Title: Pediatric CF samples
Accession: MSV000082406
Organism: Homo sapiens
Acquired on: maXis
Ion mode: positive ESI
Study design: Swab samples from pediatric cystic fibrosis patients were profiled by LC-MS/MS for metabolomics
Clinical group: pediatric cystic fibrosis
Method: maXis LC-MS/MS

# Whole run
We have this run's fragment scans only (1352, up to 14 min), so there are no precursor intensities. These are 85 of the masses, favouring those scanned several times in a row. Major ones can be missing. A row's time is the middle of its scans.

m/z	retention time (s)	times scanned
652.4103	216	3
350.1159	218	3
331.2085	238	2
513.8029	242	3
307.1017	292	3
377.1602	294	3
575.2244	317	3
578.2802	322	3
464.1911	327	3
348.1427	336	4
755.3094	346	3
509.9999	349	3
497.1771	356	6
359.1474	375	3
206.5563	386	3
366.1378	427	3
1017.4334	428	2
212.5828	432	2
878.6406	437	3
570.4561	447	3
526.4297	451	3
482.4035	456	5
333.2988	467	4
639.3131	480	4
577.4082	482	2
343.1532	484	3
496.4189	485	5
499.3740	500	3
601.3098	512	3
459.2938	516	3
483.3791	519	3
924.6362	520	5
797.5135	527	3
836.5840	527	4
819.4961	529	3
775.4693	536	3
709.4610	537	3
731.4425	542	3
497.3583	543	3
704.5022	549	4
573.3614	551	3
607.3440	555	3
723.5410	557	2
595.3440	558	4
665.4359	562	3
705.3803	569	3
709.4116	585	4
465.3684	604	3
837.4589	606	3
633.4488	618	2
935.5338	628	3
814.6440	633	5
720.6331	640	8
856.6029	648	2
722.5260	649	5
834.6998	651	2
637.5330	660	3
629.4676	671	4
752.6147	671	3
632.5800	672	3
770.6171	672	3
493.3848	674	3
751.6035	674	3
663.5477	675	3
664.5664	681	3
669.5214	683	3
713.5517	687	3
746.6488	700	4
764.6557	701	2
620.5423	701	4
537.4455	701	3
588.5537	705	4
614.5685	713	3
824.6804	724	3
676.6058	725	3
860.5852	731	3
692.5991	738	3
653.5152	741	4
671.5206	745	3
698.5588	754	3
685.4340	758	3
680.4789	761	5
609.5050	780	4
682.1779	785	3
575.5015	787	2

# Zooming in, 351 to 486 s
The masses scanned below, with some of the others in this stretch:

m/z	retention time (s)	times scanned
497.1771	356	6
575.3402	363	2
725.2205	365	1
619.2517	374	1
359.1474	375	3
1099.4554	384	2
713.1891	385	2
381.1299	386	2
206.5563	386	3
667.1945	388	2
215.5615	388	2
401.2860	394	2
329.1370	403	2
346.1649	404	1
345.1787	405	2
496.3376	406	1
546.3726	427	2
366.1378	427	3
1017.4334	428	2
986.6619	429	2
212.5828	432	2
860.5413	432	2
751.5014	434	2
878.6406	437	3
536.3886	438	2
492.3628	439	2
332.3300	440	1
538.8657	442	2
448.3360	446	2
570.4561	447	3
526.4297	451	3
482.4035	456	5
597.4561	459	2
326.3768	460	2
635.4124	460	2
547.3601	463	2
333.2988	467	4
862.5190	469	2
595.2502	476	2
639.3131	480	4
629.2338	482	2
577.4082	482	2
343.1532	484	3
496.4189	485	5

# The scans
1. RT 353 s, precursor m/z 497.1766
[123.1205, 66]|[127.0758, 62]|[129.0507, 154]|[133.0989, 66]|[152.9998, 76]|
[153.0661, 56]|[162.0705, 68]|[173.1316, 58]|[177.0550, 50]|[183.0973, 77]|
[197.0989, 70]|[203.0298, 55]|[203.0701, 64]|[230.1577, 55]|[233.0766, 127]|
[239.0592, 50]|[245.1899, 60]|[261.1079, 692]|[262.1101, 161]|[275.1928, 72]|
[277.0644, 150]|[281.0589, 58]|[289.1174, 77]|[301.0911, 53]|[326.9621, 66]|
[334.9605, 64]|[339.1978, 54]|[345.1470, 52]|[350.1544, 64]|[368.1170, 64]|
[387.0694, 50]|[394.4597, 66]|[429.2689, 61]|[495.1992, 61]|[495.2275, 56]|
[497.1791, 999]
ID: Best ion formula, uncertain: C25H30NaO9+. This scan alone may not settle the call.

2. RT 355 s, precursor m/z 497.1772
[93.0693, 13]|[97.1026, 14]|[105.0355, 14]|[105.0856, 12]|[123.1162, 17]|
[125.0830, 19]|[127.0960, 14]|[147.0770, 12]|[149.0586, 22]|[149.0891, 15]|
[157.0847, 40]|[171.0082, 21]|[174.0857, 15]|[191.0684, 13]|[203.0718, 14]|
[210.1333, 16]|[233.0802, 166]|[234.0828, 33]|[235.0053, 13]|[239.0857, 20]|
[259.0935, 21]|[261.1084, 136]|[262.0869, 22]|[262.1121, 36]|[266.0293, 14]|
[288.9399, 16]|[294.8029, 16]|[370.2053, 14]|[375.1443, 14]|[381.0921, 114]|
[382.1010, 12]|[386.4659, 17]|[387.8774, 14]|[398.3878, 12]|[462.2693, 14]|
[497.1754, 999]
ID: Best ion formula, uncertain: C25H30NaO9+. Confidence 0.82.
Peaks:
93.0693 C7H9+
123.1162 C9H15+
147.0770 C8H12NaO+
149.0586 C9H9O2+
157.0847 C8H13O3+
233.0802 C13H13O4+
235.0053 C5H8NaO9+
239.0857 C19H11+
259.0935 C13H16NaO4+
261.1084 C13H18NaO4+
375.1443 C20H23O7+
381.0921 C19H18NaO7+
497.1754 C25H30NaO9+ precursor

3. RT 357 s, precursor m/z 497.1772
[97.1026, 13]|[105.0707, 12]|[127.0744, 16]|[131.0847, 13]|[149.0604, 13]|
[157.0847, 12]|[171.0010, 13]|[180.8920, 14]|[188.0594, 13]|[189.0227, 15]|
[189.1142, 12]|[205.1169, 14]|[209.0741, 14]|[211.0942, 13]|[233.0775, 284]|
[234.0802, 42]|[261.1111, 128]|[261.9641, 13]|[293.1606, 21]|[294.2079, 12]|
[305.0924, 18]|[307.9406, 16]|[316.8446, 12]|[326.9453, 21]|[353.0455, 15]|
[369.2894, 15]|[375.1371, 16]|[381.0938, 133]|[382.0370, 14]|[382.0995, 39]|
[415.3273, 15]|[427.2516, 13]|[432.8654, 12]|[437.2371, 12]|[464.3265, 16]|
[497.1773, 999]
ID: Best ion formula, uncertain: C25H30NaO9+. This scan alone may not settle the call. Confidence 0.80.
Peaks:
127.0744 C7H11O2+
131.0847 C10H11+
157.0847 C8H13O3+
211.0942 C9H16NaO4+
233.0775 C11H14NaO4+
261.1111 C15H17O4+
381.0938 C19H18NaO7+
497.1773 C25H30NaO9+ precursor

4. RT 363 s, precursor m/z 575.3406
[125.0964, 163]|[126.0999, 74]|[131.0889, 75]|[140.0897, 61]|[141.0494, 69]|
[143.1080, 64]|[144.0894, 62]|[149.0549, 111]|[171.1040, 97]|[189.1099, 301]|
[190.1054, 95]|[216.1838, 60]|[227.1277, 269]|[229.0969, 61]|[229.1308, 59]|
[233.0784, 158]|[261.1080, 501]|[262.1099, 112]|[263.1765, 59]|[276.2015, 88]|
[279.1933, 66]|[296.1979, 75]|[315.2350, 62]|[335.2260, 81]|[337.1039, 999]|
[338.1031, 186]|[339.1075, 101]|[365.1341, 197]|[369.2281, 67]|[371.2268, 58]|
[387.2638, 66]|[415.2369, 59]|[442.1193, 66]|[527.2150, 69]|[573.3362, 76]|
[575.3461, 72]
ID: Ion formula C29H51O11+; adduct and structure open. This scan alone may not settle the call. Much of the strong signal is not assigned to this ion.

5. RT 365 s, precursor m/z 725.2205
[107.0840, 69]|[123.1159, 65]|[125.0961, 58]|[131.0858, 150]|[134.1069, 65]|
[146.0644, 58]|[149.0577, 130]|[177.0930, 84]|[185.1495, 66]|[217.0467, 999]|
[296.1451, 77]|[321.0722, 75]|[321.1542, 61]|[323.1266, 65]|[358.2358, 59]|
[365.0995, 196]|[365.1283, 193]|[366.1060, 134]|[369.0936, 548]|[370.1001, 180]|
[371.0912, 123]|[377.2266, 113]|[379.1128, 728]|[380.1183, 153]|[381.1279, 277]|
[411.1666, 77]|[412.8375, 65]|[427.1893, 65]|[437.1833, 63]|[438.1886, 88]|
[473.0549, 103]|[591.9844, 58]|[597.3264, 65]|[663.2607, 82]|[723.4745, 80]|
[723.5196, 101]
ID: Fragments with one fitting formula: 131.0858 C10H11+, 125.0961 C8H13O+, 123.1159 C9H15+.

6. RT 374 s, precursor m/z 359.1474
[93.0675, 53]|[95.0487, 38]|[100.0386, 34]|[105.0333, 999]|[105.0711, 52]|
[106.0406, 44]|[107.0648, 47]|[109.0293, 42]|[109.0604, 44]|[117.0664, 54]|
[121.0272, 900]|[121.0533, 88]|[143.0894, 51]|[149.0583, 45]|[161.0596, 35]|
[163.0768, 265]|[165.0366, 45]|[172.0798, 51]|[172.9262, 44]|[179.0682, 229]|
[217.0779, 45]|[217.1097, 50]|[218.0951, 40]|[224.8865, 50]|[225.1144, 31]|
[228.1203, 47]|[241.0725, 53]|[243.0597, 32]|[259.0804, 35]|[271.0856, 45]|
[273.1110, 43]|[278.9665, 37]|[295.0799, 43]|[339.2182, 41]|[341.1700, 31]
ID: Likely formula C20H22O6 ([M+H]+, ion C20H23O6+). This scan alone may not settle the call. Confidence 0.80.
Peaks:
105.0333 C7H5O+
121.0272 C7H5O2+
273.1110 C16H17O4+

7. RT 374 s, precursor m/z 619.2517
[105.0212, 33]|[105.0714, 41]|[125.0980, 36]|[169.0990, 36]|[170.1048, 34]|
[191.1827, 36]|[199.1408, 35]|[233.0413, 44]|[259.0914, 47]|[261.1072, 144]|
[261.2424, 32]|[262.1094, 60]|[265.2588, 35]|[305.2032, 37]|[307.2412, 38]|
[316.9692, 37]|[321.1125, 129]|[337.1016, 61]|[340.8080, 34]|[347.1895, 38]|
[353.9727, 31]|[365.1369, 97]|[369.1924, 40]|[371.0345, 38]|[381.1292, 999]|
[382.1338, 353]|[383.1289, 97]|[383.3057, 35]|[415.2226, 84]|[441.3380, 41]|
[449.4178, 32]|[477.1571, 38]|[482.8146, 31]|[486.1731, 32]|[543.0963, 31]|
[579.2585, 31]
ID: Tentative formulas, best first: C27H43N2O12S+, score 0.15.

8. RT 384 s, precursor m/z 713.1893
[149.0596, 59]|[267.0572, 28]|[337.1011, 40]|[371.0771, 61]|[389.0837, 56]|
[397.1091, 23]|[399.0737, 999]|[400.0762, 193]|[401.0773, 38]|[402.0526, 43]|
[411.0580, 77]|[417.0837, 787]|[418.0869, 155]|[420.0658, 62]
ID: Tentative formulas, best first: C23H41N2O21S+, score 0.11.

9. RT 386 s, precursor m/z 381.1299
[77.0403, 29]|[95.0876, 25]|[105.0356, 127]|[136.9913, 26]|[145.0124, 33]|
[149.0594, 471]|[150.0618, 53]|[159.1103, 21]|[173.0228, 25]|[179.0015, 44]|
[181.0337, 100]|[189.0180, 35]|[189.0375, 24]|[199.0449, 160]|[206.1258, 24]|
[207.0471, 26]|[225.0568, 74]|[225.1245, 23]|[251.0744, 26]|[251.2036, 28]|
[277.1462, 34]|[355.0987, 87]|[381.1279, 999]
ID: Best ion formula, uncertain: C20H22NaO6+.

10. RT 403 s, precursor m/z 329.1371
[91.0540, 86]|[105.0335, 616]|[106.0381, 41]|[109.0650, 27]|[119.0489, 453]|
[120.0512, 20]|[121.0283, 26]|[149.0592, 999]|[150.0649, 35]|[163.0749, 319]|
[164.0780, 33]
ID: [M+H]+ of C19H20O5; best candidate, uncertain: 2-(2-benzoyloxyethoxy)ethyl 4-methylbenzoate, Cc1ccc(C(=O)OCCOCCOC(=O)c2ccccc2)cc1. Confidence 0.59. Class: Benzene and substituted derivatives.
Candidates for C19H20O5 [M+H]+, with the chance of each:
2-(2-benzoyloxyethoxy)ethyl 4-methylbenzoate, Cc1ccc(C(=O)OCCOCCOC(=O)c2ccccc2)cc1, p=59%
none of these, p=41%
Peaks:
91.0540 C7H7+
105.0335 C7H5O+
119.0489 C8H7O+
149.0592 C9H9O2+
163.0749 C10H11O2+

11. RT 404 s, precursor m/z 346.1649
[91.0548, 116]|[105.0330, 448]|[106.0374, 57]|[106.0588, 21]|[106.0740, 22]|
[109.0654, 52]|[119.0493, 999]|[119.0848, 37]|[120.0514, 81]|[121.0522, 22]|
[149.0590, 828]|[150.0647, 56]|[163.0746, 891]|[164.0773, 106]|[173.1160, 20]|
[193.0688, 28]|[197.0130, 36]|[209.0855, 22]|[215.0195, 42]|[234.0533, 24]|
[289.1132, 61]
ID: Appears at about the same time as scan 10, and the two masses fit one molecule, C19H20O5, as [M+H]+ there and [M+NH4]+ here. That would make the ion C19H24NO5+.
Candidates for C19H20O5 [M+NH4]+, with the chance of each:
2-(2-benzoyloxyethoxy)ethyl 4-methylbenzoate, Cc1ccc(C(=O)OCCOCCOC(=O)c2ccccc2)cc1, p=39%
Cc1cccc(C(=O)OCCOCCOC(=O)c2ccccc2)c1 (in silico), p=4%
none of these, p=57%
Peaks:
91.0548 C7H7+
105.0330 C7H5O+
109.0654 C7H9O+
119.0493 C8H7O+
149.0590 C9H9O2+
163.0746 C10H11O2+

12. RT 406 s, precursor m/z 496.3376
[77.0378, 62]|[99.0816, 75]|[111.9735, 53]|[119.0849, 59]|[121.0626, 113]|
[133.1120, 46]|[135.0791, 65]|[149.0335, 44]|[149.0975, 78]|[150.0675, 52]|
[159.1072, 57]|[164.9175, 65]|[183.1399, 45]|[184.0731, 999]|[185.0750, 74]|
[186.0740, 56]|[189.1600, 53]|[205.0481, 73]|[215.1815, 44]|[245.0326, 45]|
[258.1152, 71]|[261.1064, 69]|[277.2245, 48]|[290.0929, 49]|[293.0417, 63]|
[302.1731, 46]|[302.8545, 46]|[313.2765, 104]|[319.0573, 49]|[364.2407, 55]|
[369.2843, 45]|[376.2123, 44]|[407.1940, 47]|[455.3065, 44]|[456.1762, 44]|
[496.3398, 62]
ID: Ion formula C24H51NO7P+; adduct and structure open. Confidence 0.97. Class: Glycerophospholipids.
Peaks:
77.0378 C6H5+
119.0849 C9H11+
135.0791 C9H11O+
184.0731 C5H15NO4P+
302.1731 C11H29NO6P+
313.2765 C22H35N+•
496.3398 C24H51NO7P+ precursor

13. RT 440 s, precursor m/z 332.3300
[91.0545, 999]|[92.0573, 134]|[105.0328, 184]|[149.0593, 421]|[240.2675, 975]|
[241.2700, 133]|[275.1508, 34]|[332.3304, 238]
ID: Ion formula C23H42N+; adduct and structure open. Confidence 1.00. Class: Benzene and substituted derivatives.
Peaks:
91.0545 C7H7+
240.2675 C16H34N+
332.3304 C23H42N+ precursor

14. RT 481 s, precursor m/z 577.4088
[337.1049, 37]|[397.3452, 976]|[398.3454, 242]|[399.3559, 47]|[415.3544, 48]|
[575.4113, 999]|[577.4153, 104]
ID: Best ion formula, uncertain: C34H57O7+. This scan alone may not settle the call.

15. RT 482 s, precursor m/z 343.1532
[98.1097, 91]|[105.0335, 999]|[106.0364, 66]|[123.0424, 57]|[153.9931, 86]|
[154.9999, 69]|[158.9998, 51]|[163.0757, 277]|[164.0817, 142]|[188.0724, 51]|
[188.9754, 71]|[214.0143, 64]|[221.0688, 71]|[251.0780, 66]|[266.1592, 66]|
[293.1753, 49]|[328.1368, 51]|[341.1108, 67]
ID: Likely Di(propylene glycol) dibenzoate, CC(COCC(C)OC(=O)c1ccccc1)OC(=O)c1ccccc1 or a close isomer (C20H22O5, [M+H]+). Confidence 0.86. Class: Benzene and substituted derivatives.
Candidates for C20H22O5 [M+H]+, with the chance of each:
Di(propylene glycol) dibenzoate, CC(COCC(C)OC(=O)c1ccccc1)OC(=O)c1ccccc1, p=29%
2-(2-benzoyloxypropoxy)propyl benzoate, CC(COC(=O)c1ccccc1)OCC(C)OC(=O)c1ccccc1, p=15%
3-(3-benzoyloxypropoxy)propyl benzoate, O=C(OCCCOCCCOC(=O)c1ccccc1)c1ccccc1, p=11%
2-(1-benzoyloxypropan-2-yloxy)propyl benzoate, CC(COC(=O)c1ccccc1)OC(C)COC(=O)c1ccccc1, p=6%
none of these, p=39%
Peaks:
105.0335 C7H5O+
163.0757 C10H11O2+

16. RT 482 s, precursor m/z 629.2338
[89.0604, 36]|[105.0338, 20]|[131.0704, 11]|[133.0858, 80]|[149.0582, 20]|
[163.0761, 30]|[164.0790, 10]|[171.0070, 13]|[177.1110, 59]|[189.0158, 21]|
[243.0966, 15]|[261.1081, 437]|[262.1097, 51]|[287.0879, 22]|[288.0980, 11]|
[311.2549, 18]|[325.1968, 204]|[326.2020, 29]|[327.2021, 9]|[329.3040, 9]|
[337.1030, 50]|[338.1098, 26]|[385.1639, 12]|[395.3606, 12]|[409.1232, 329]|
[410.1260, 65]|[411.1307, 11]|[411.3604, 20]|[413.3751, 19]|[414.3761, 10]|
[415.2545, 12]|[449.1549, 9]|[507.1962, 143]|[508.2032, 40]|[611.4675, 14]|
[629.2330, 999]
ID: Best ion formula, uncertain: C34H38NaO10+. Confidence 0.65.
Peaks:
105.0338 C7H5O+
189.0158 C8H6NaO4+
261.1081 C13H18NaO4+
287.0879 C14H16NaO5+
337.1030 C18H18NaO5+
409.1232 C21H22NaO7+
507.1962 C27H32NaO8+
629.2330 C34H38NaO10+ precursor

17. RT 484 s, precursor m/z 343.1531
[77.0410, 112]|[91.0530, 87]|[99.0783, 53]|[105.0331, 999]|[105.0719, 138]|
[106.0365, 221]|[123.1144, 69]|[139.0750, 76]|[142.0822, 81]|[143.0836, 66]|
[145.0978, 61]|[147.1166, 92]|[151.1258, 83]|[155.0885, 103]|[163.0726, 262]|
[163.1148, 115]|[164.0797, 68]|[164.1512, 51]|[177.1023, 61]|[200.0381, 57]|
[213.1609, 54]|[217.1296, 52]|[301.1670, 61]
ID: [M+H]+ of C20H22O5; best candidate, uncertain: Di(propylene glycol) dibenzoate, CC(COCC(C)OC(=O)c1ccccc1)OC(=O)c1ccccc1. Confidence 0.54.
Candidates for C20H22O5 [M+H]+, with the chance of each:
Di(propylene glycol) dibenzoate, CC(COCC(C)OC(=O)c1ccccc1)OC(=O)c1ccccc1, p=54%
2-(2-benzoyloxypropoxy)propyl benzoate, CC(COC(=O)c1ccccc1)OCC(C)OC(=O)c1ccccc1, p=15%
3-(2-benzoyloxypropoxy)propyl benzoate, CC(COCCCOC(=O)c1ccccc1)OC(=O)c1ccccc1, p=11%
3-(3-benzoyloxypropoxy)propyl benzoate, O=C(OCCCOCCCOC(=O)c1ccccc1)c1ccccc1, p=10%
none of these, p=10%
Peaks:
91.0530 C7H7+
105.0331 C7H5O+
139.0750 C8H11O2+
147.1166 C11H15+

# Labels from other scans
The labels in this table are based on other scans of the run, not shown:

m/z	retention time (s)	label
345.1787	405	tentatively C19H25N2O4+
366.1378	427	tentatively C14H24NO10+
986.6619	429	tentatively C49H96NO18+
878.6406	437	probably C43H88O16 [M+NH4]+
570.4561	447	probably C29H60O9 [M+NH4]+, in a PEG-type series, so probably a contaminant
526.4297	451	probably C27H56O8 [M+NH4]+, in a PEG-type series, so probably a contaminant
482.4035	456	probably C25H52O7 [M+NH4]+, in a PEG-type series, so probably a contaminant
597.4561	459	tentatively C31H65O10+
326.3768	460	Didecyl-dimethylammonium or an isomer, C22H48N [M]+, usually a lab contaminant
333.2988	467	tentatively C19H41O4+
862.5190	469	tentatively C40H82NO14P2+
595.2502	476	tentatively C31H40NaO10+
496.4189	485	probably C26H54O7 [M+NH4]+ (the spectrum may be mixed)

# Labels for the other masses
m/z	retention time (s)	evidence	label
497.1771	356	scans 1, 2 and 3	tentatively C25H30NaO9+
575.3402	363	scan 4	probably C29H51O11+ (the spectrum may be mixed)
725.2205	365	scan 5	unknown
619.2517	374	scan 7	unknown
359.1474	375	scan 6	probably C20H22O6 [M+H]+
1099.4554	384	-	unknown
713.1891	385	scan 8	unknown
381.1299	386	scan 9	tentatively C20H22NaO6+
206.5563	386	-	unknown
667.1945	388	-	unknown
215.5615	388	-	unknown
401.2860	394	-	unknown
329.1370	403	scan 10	tentatively 2-(2-benzoyloxyethoxy)ethyl 4-methylbenzoate, C19H20O5 [M+H]+, usually a lab contaminant
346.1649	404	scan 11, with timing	probably [M+NH4]+ of the molecule that gives 329.1370 (tentatively 2-(2-benzoyloxyethoxy)ethyl 4-methylbenzoate), usually a lab contaminant
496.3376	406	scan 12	C24H51NO7P+
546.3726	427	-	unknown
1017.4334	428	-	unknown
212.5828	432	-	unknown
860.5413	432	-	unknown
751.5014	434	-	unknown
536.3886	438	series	likely an ethoxylated polymer, in a series with steps of C2H4O
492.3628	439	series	likely an ethoxylated polymer, in a series with steps of C2H4O
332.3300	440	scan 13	C23H42N+
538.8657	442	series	likely an ethoxylated polymer, in a series with steps of C2H4O
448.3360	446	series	likely an ethoxylated polymer, in a series with steps of C2H4O
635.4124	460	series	likely an ethoxylated polymer, in a series with steps of C2H4O
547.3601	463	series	likely an ethoxylated polymer, in a series with steps of C2H4O
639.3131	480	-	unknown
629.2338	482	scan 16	tentatively C34H38NaO10+
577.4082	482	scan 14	tentatively C34H57O7+
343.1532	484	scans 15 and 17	likely Di(propylene glycol) dibenzoate or an isomer, C20H22O5 [M+H]+, usually a lab contaminant

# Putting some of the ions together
- At 403 s, 2 masses probably come from one molecule, tentatively 2-(2-benzoyloxyethoxy)ethyl 4-methylbenzoate (C19H20O5), usually a lab contaminant: 329.1370 [M+H]+ and 346.1649 [M+NH4]+.